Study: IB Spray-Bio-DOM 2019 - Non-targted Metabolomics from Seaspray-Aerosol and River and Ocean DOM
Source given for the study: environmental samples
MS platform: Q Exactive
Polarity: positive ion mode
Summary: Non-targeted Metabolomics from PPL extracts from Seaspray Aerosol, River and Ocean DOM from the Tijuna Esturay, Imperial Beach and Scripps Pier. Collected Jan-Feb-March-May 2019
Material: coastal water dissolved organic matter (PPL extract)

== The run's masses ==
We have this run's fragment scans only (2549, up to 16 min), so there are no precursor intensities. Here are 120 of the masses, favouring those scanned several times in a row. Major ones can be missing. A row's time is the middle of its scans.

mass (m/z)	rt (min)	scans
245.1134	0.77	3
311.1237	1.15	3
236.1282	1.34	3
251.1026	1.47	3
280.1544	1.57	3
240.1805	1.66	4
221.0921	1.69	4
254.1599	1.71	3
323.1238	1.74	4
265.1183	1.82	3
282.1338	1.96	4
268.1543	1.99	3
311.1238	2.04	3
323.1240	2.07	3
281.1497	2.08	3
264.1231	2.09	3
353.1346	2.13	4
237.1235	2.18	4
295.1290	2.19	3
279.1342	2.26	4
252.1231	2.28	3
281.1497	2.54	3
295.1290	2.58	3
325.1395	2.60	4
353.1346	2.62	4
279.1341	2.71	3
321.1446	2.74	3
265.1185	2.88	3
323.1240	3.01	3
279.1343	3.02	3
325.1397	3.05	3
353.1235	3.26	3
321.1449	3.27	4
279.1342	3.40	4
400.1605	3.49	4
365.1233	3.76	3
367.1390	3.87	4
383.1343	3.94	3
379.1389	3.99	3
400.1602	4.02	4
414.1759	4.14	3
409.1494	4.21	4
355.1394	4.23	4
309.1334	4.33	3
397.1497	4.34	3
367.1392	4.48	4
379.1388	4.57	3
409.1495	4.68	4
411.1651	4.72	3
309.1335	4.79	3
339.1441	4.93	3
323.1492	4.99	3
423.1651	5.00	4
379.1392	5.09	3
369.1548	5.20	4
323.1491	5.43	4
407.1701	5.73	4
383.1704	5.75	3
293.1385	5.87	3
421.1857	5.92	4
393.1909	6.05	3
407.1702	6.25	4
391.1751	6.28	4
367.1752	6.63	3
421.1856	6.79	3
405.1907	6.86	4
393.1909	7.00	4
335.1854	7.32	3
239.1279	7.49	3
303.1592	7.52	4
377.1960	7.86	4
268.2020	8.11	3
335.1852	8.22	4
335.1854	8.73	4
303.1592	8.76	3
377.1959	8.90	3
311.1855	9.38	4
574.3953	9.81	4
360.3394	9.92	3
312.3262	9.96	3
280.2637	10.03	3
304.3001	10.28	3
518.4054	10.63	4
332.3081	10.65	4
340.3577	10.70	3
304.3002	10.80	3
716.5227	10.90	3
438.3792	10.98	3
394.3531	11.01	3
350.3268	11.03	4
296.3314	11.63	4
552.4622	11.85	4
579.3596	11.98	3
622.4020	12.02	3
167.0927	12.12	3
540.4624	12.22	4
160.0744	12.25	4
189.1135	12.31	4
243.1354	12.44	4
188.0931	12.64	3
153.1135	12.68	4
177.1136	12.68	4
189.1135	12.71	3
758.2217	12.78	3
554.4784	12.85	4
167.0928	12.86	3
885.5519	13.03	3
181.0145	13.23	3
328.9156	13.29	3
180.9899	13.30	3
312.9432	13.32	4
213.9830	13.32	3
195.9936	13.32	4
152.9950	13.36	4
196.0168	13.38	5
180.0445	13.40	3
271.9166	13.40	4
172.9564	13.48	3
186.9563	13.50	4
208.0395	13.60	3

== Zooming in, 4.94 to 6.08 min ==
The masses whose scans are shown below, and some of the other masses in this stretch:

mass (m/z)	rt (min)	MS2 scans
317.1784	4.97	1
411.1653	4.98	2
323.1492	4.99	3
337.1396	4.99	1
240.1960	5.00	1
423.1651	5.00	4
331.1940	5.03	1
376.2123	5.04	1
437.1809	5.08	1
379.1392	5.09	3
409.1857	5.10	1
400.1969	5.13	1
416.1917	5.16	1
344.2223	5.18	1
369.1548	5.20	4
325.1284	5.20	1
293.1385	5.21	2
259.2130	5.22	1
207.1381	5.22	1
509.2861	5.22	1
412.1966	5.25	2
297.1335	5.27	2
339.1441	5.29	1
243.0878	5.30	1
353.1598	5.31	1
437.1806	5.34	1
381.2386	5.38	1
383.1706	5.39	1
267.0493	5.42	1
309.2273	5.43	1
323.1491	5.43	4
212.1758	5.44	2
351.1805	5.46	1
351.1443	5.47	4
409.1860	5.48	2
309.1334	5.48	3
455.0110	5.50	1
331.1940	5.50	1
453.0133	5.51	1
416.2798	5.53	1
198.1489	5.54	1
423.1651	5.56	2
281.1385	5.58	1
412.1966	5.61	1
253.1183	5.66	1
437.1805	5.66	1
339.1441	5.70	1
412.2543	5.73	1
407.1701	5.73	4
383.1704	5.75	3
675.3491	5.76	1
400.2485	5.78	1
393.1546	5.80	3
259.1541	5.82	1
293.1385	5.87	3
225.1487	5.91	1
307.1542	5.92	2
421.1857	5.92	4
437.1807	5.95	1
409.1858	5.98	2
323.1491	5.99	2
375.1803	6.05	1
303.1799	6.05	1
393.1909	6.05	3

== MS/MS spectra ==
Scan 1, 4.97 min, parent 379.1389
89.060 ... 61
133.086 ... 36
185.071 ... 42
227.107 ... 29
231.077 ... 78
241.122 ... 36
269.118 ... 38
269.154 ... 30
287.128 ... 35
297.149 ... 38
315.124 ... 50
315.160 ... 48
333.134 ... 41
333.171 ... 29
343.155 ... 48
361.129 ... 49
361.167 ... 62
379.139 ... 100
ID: Best ion formula, uncertain: C19H23O8+.
Fragment ions: 89.060 C4H9O2+ | 133.086 C6H13O3+ | 227.107 C15H15O2+ | 241.122 C16H17O2+ | 269.118 C17H17O3+ | 287.128 C17H19O4+ (C2H4O4 lost) | 315.124 C18H19O5+ (CH2O2 + H2O lost) | 333.134 C18H21O6+ (CH2O2 lost) | 361.129 C19H21O7+ (H2O lost) | 379.139 C19H23O8+ (precursor)

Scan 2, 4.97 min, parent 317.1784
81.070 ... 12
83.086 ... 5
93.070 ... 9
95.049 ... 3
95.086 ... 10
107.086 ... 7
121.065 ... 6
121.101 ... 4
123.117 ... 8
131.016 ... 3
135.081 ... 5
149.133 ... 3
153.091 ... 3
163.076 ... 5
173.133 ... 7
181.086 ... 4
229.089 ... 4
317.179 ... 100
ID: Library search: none. Tentative formulas, best first: C16H29O4S+, score 0.68. Top candidate: [M+H]+ of C16H28O4S. Assuming C16H29O4S+: fragments: 229.089 C11H17O3S+, 181.086 C10H13O3+, 173.133 C13H17+, 163.076 C10H11O2+, 153.091 C9H13O2+, 149.133 C11H17+, 135.081 C9H11O+, 131.016 C5H7O2S+, 123.117 C9H15+, 121.101 C9H13+, 121.065 C8H9O+, 107.086 C8H11+, 95.086 C7H11+, 95.049 C6H7O+, 93.070 C7H9+, 83.086 C6H11+, 81.070 C6H9+.

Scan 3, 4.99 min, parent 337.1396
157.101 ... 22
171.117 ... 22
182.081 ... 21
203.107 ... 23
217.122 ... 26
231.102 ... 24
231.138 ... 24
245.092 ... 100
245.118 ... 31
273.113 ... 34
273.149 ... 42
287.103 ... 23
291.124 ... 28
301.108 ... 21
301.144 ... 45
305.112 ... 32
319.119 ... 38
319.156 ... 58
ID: Probably not a sample metabolite as such: calcium adduct ion, CaC10H25N4O6+.

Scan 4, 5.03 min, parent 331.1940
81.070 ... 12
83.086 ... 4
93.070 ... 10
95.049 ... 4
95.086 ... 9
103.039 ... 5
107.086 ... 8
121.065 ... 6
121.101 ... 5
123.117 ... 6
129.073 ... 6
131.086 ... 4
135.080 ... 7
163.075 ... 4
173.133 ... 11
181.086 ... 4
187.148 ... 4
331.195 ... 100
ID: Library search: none. Tentative formulas, best first: C17H31O4S+, score 0.70. Top candidate: [M+H]+ of C17H30O4S. Assuming C17H31O4S+: assigned ions: 187.148 C14H19+, 181.086 C10H13O3+, 173.133 C13H17+, 163.075 C10H11O2+, 135.080 C9H11O+, 131.086 C10H11+, 129.073 C7H13S+, 123.117 C9H15+, 121.101 C9H13+, 121.065 C8H9O+, 107.086 C8H11+, 103.039 C4H7O3+, 95.086 C7H11+, 95.049 C6H7O+, 93.070 C7H9+, 83.086 C6H11+, 81.070 C6H9+.

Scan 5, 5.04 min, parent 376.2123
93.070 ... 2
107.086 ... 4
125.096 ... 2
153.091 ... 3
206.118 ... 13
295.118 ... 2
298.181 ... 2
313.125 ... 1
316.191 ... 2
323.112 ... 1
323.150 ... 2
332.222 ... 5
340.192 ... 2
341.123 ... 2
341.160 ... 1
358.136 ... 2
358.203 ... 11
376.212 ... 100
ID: Ion C21H30NO5+, likely [M+H]+ of C21H29NO5; structure open.
Fragment ions: 93.070 C7H9+ | 107.086 C8H11+ | 125.096 C8H13O+ | 153.091 C9H13O2+ | 206.118 C12H16NO2+ | 298.181 C19H24NO2+ (C2H6O3 lost) | 316.191 C19H26NO3+ (C2H4O2 lost) | 332.222 C20H30NO3+ (CO2 lost) | 340.192 C21H26NO3+ (2 H2O lost) | 376.212 C21H30NO5+ (precursor)

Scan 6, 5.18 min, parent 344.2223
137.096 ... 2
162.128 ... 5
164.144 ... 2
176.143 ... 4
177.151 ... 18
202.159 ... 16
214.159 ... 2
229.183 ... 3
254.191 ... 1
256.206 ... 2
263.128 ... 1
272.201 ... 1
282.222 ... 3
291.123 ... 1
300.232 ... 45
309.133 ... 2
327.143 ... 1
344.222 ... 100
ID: Ion C21H30NO3+, likely [M+H]+ of C21H29NO3; structure open. Likely class: Pyridines and derivatives.
Fragment ions: 137.096 C9H13O+ | 162.128 C11H16N+ | 164.144 C11H18N+ | 176.143 C12H18N+ | 177.151 C12H19N+• | 202.159 C14H20N+ | 214.159 C15H20N+ | 256.206 C18H26N+ (C3H4O3 lost) | 282.222 C20H28N+ (CH2O3 lost) | 300.232 C20H30NO+ (CO2 lost) | 344.222 C21H30NO3+ (precursor)

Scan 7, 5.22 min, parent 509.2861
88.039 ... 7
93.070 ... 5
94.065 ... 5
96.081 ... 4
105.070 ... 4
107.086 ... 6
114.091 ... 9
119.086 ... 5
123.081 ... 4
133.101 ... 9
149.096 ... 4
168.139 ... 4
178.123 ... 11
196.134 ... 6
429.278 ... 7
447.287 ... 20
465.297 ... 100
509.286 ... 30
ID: Best ion formula, uncertain: C26H41N2O8+.
Fragment ions: 88.039 C3H6NO2+ | 93.070 C7H9+ | 94.065 C6H8N+ | 96.081 C6H10N+ | 105.070 C8H9+ | 107.086 C8H11+ | 114.091 C6H12NO+ | 119.086 C9H11+ | 133.101 C10H13+ | 149.096 C10H13O+ | 168.139 C10H18NO+ | 178.123 C11H16NO+ | 196.134 C11H18NO2+ | 447.287 C25H39N2O5+ (CH2O3 lost) | 465.297 C25H41N2O6+ (CO2 lost) | 509.286 C26H41N2O8+ (precursor)

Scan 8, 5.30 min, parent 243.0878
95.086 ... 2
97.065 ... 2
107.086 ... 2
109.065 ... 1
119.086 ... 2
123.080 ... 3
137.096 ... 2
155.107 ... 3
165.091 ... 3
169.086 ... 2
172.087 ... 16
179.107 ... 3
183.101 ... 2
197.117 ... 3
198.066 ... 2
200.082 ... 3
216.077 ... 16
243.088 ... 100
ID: Likely lumichrome, Cc1cc2nc3[nH]c(=O)[nH]c(=O)c3nc2cc1C or a close isomer (C12H10N4O2, [M+H]+).
Fragment ions: 119.086 C9H11+ | 172.087 C10H10N3+ (C2HNO2 lost) | 198.066 C11H8N3O+ (CH3NO lost) | 200.082 C11H10N3O+ (HNCO lost) | 216.077 C11H10N3O2+ (HCN lost) | 243.088 C12H11N4O2+ (precursor)

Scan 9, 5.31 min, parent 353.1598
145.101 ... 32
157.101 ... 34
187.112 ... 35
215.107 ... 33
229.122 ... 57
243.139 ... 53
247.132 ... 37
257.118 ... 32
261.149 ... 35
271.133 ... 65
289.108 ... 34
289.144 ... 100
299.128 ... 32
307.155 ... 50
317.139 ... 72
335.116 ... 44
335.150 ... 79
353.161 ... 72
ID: Ion C18H25O7+, likely [M+H]+ of C18H24O7; structure open.
Fragment ions: 145.101 C11H13+ | 157.101 C12H13+ | 187.112 C13H15O+ | 215.107 C14H15O2+ | 229.122 C15H17O2+ | 243.139 C16H19O2+ | 247.132 C15H19O3+ | 257.118 C16H17O3+ | 261.149 C16H21O3+ (C2H4O4 lost) | 271.133 C17H19O3+ | 289.144 C17H21O4+ (CH2O2 + H2O lost) | 299.128 C18H19O4+ (3 H2O lost) | 307.155 C17H23O5+ (CH2O2 lost) | 317.139 C18H21O5+ (2 H2O lost) | 353.161 C18H25O7+ (precursor)

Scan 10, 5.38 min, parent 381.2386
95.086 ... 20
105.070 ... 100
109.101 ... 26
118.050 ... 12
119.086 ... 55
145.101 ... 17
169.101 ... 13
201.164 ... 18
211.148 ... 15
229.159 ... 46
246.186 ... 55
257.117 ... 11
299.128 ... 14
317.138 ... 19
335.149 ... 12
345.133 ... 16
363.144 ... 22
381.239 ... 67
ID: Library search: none. Tentative formulas, best first: C20H33N2O5+, score 0.39. Fragments with one fitting formula: 169.101 C13H13+, 145.101 C11H13+, 119.086 C9H11+, 118.050 C4H8NO3+, 109.101 C8H13+, 105.070 C8H9+, 95.086 C7H11+.

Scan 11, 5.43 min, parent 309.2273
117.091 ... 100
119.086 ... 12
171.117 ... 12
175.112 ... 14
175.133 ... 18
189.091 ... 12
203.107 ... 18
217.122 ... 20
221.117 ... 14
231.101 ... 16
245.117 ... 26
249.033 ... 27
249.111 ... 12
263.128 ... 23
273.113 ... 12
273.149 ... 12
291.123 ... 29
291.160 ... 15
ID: Ion C15H33O6+, likely [M+H]+ of C15H32O6; structure open. Much of the strong signal is not assigned to this ion.

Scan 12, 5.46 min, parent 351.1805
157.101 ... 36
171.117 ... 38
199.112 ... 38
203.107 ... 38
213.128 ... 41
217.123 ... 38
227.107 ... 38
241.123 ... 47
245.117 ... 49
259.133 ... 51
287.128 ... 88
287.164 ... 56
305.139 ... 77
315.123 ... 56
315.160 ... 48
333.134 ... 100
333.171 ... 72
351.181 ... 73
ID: Ion C19H27O6+, likely [M+H]+ of C19H26O6; structure open.
Fragment ions: 157.101 C12H13+ | 171.117 C13H15+ | 199.112 C14H15O+ | 203.107 C13H15O2+ | 213.128 C15H17O+ | 217.123 C14H17O2+ | 241.123 C16H17O2+ | 245.117 C15H17O3+ | 259.133 C16H19O3+ (C3H8O3 lost) | 287.128 C17H19O4+ | 287.164 C18H23O3+ (CH2O2 + H2O lost) | 305.139 C17H21O5+ (C2H6O lost) | 315.160 C19H23O4+ (2 H2O lost) | 333.171 C19H25O5+ (H2O lost) | 351.181 C19H27O6+ (precursor)

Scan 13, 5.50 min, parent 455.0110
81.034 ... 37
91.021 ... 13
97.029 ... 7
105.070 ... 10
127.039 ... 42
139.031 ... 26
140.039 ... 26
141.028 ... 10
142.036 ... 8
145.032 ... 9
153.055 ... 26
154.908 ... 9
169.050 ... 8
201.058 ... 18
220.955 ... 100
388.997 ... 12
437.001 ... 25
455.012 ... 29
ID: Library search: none. No formula scored well. Losses from the precursor: H2O to 437.001. Fragments with one fitting formula: 169.050 C8H9O4+, 153.055 C8H9O3+, 127.039 C6H7O3+, 105.070 C8H9+, 97.029 C5H5O2+, 81.034 C5H5O+.

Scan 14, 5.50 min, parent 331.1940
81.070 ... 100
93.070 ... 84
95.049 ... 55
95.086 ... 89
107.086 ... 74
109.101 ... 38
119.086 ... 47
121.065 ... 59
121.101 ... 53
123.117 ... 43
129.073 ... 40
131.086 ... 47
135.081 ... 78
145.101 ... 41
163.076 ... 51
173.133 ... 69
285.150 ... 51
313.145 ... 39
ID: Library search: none. Tentative formulas, best first: C17H31O4S+, score 0.68. Top candidate: [M+H]+ of C17H30O4S. Assuming C17H31O4S+: assigned ions: 173.133 C13H17+, 163.076 C10H11O2+, 145.101 C11H13+, 135.081 C9H11O+, 131.086 C10H11+, 129.073 C7H13S+, 123.117 C9H15+, 121.101 C9H13+, 121.065 C8H9O+, 119.086 C9H11+, 109.101 C8H13+, 107.086 C8H11+, 95.086 C7H11+, 95.049 C6H7O+, 93.070 C7H9+, 81.070 C6H9+.

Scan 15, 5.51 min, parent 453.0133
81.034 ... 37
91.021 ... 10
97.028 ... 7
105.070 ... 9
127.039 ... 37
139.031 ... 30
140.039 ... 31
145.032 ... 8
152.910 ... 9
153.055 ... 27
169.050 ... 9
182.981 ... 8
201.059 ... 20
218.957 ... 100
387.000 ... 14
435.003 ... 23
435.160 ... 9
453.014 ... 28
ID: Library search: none. No formula scored well. Losses from the precursor: H2O to 435.003. Fragments with one fitting formula: 169.050 C8H9O4+, 153.055 C8H9O3+, 127.039 C6H7O3+, 105.070 C8H9+, 97.028 C5H5O2+, 81.034 C5H5O+.

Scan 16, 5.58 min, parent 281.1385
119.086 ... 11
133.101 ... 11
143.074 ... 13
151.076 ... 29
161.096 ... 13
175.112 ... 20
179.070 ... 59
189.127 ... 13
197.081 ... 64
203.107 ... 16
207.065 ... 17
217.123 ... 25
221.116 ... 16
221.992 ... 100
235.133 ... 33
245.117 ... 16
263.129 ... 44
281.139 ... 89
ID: Ion C15H21O5+, likely [M+H]+ of C15H20O5; structure open.
Fragment ions: 119.086 C9H11+ | 133.101 C10H13+ | 151.076 C9H11O2+ | 161.096 C11H13O+ | 175.112 C12H15O+ | 179.070 C10H11O3+ | 189.127 C13H17O+ (C2H4O4 lost) | 197.081 C10H13O4+ (C5H8O lost) | 203.107 C13H15O2+ (C2H6O3 lost) | 207.065 C11H11O4+ (C4H10O lost) | 217.123 C14H17O2+ (CH2O2 + H2O lost) | 235.133 C14H19O3+ (CH2O2 lost) | 245.117 C15H17O3+ (2 H2O lost) | 281.139 C15H21O5+ (precursor)

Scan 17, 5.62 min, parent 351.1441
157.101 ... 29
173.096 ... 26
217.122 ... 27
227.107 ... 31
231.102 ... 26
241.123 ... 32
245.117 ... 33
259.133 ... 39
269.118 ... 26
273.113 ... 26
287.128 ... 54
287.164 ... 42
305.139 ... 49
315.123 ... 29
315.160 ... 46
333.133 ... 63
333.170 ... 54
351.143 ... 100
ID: Ion C18H23O7+, likely [M+H]+ of C18H22O7; structure open.
Fragment ions: 157.101 C12H13+ | 173.096 C12H13O+ | 217.122 C14H17O2+ | 227.107 C15H15O2+ | 231.102 C14H15O3+ | 241.123 C16H17O2+ | 245.117 C15H17O3+ | 259.133 C16H19O3+ (C2H4O4 lost) | 269.118 C17H17O3+ | 287.128 C17H19O4+ (CH2O2 + H2O lost) | 305.139 C17H21O5+ (CH2O2 lost) | 315.123 C18H19O5+ (2 H2O lost) | 333.133 C18H21O6+ (H2O lost) | 351.143 C18H23O7+ (precursor)

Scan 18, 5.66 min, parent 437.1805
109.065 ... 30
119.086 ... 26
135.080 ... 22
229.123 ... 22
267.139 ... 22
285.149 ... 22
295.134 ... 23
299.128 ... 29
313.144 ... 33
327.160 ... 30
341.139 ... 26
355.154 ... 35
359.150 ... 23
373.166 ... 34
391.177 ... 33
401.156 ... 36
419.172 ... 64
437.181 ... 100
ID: Ion C22H29O9+, likely [M+H]+ of C22H28O9; structure open.
Fragment ions: 109.065 C7H9O+ | 119.086 C9H11+ | 135.080 C9H11O+ | 229.123 C15H17O2+ | 267.139 C18H19O2+ | 285.149 C18H21O3+ | 295.134 C19H19O3+ | 299.128 C18H19O4+ | 313.144 C19H21O4+ | 327.160 C20H23O4+ | 341.139 C20H21O5+ | 355.154 C21H23O5+ | 359.150 C20H23O6+ (C2H6O3 lost) | 437.181 C22H29O9+ (precursor)

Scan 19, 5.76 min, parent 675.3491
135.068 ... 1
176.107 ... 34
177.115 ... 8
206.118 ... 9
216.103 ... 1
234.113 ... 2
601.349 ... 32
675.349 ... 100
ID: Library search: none. Tentative formulas, best first: C35H51N2O11+, score 0.34. Losses from the precursor: C2H2O3 to 601.349.

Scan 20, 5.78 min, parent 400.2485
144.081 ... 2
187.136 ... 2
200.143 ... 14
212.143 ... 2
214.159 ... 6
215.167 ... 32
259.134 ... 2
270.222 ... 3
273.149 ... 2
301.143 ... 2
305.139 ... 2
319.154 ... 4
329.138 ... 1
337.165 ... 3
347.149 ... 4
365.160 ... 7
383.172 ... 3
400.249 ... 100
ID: Best ion formula, uncertain: C24H34NO4+.
Fragment ions: 144.081 C10H10N+ | 200.143 C14H18N+ | 212.143 C15H18N+ | 214.159 C15H20N+ | 215.167 C15H21N+• | 259.134 C16H19O3+ | 270.222 C19H28N+ | 273.149 C17H21O3+ | 301.143 C18H21O4+ (C6H13N lost) | 400.249 C24H34NO4+ (precursor)

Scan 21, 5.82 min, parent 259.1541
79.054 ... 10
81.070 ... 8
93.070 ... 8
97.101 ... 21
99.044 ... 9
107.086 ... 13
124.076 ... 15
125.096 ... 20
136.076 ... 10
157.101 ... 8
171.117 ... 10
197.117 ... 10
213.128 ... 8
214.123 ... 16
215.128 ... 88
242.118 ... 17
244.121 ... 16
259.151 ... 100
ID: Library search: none. Tentative formulas, best first: C13H23O5+, score 0.25. Losses from the precursor: C6H10O5 to 97.101. Fragments with one fitting formula: 136.076 C8H10NO+, 125.096 C8H13O+, 124.076 C7H10NO+, 107.086 C8H11+, 99.044 C5H7O2+, 97.101 C7H13+, 93.070 C7H9+, 81.070 C6H9+, 79.054 C6H7+.

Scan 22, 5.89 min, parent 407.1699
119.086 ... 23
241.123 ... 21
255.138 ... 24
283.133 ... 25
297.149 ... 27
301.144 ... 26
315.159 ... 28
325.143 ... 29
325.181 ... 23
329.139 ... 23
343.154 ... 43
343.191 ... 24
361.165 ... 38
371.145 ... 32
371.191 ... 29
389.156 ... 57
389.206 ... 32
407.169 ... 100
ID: Ion C21H27O8+, likely [M+H]+ of C21H26O8; structure open.
Fragment ions: 119.086 C9H11+ | 241.123 C16H17O2+ | 255.138 C17H19O2+ | 283.133 C18H19O3+ | 297.149 C19H21O3+ | 301.144 C18H21O4+ | 315.159 C19H23O4+ (C2H4O4 lost) | 325.143 C20H21O4+ | 329.139 C19H21O5+ (C2H6O3 lost) | 343.154 C20H23O5+ (CH2O2 + H2O lost) | 361.165 C20H25O6+ (CH2O2 lost) | 407.169 C21H27O8+ (precursor)

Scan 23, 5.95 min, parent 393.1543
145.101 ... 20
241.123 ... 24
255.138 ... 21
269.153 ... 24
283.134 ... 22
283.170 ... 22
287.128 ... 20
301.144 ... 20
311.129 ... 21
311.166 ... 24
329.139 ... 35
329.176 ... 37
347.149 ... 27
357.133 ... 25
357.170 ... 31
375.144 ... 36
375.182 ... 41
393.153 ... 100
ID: Ion C20H25O8+, likely [M+H]+ of C20H24O8; structure open.
Fragment ions: 145.101 C11H13+ | 241.123 C16H17O2+ | 255.138 C17H19O2+ | 269.153 C18H21O2+ | 283.134 C18H19O3+ | 287.128 C17H19O4+ | 301.144 C18H21O4+ (C2H4O4 lost) | 311.129 C19H19O4+ | 329.139 C19H21O5+ (CH2O2 + H2O lost) | 347.149 C19H23O6+ (CH2O2 lost) | 357.133 C20H21O6+ (2 H2O lost) | 375.144 C20H23O7+ (H2O lost) | 393.153 C20H25O8+ (precursor)

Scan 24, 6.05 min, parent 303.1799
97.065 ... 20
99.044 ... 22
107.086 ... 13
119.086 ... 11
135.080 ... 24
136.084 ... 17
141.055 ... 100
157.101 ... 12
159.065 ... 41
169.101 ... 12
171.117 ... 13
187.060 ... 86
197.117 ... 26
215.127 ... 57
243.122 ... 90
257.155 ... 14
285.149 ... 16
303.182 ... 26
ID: Best ion formula, uncertain: C15H27O6+.
Fragment ions: 97.065 C6H9O+ | 99.044 C5H7O2+ | 107.086 C8H11+ | 119.086 C9H11+ | 135.080 C9H11O+ | 141.055 C7H9O3+ | 157.101 C12H13+ | 159.065 C7H11O4+ | 169.101 C13H13+ | 171.117 C13H15+ | 187.060 C8H11O5+ | 197.117 C11H17O3+ | 215.127 C11H19O4+ (C4H8O2 lost) | 303.182 C15H27O6+ (precursor)

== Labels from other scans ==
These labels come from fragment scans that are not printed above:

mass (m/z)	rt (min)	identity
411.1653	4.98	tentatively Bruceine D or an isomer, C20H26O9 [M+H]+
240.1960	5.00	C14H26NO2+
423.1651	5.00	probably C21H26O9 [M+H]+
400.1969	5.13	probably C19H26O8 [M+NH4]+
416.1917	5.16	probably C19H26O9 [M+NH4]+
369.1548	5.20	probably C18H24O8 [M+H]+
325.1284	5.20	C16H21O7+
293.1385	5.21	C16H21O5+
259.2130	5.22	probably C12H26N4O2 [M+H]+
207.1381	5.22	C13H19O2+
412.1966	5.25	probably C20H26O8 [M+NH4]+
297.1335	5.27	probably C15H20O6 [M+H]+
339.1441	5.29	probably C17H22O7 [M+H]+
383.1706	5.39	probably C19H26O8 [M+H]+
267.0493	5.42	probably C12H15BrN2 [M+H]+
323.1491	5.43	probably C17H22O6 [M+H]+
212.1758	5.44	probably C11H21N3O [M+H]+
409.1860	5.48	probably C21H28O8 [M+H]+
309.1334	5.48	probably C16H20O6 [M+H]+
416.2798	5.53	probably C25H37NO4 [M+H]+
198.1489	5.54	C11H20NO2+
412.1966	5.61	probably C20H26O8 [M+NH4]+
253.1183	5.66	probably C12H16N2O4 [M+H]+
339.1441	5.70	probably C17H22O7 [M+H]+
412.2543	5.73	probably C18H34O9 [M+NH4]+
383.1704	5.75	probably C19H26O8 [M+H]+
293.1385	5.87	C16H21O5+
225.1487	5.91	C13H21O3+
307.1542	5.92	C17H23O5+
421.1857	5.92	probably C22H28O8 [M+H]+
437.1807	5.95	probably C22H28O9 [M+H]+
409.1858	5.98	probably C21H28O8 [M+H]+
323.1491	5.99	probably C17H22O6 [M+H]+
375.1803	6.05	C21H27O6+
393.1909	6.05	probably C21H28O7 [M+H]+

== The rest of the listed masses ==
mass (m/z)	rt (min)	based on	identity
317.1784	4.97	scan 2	unknown
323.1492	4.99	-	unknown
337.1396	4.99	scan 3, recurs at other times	probably a calcium adduct ion (perhaps background, or a peak's tail)
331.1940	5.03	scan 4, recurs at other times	unknown (perhaps background, or a peak's tail)
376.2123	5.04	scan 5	probably C21H29NO5 [M+H]+
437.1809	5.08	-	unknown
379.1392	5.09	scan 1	tentatively C19H23O8+
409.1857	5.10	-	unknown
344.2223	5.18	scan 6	probably C21H29NO3 [M+H]+
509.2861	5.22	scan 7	tentatively C26H41N2O8+
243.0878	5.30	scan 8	likely lumichrome or an isomer, C12H10N4O2 [M+H]+
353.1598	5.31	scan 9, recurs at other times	probably C18H24O7 [M+H]+ (perhaps background, or a peak's tail)
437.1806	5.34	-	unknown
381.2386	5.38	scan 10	unknown
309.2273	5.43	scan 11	probably C15H32O6 [M+H]+ (the spectrum may be mixed)
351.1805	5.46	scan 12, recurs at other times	probably C19H26O6 [M+H]+ (perhaps background, or a peak's tail)
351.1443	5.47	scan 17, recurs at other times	probably C18H22O7 [M+H]+ (perhaps background, or a peak's tail)
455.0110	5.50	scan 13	unknown
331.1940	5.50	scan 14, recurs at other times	unknown (perhaps background, or a peak's tail)
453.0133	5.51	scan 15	unknown
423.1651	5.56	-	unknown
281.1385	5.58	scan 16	probably C15H20O5 [M+H]+
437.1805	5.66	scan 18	probably C22H28O9 [M+H]+
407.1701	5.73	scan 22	probably C21H26O8 [M+H]+
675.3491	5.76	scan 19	unknown
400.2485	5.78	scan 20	tentatively C24H34NO4+
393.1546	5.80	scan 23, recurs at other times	probably C20H24O8 [M+H]+ (perhaps background, or a peak's tail)
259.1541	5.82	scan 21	unknown
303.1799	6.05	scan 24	tentatively C15H27O6+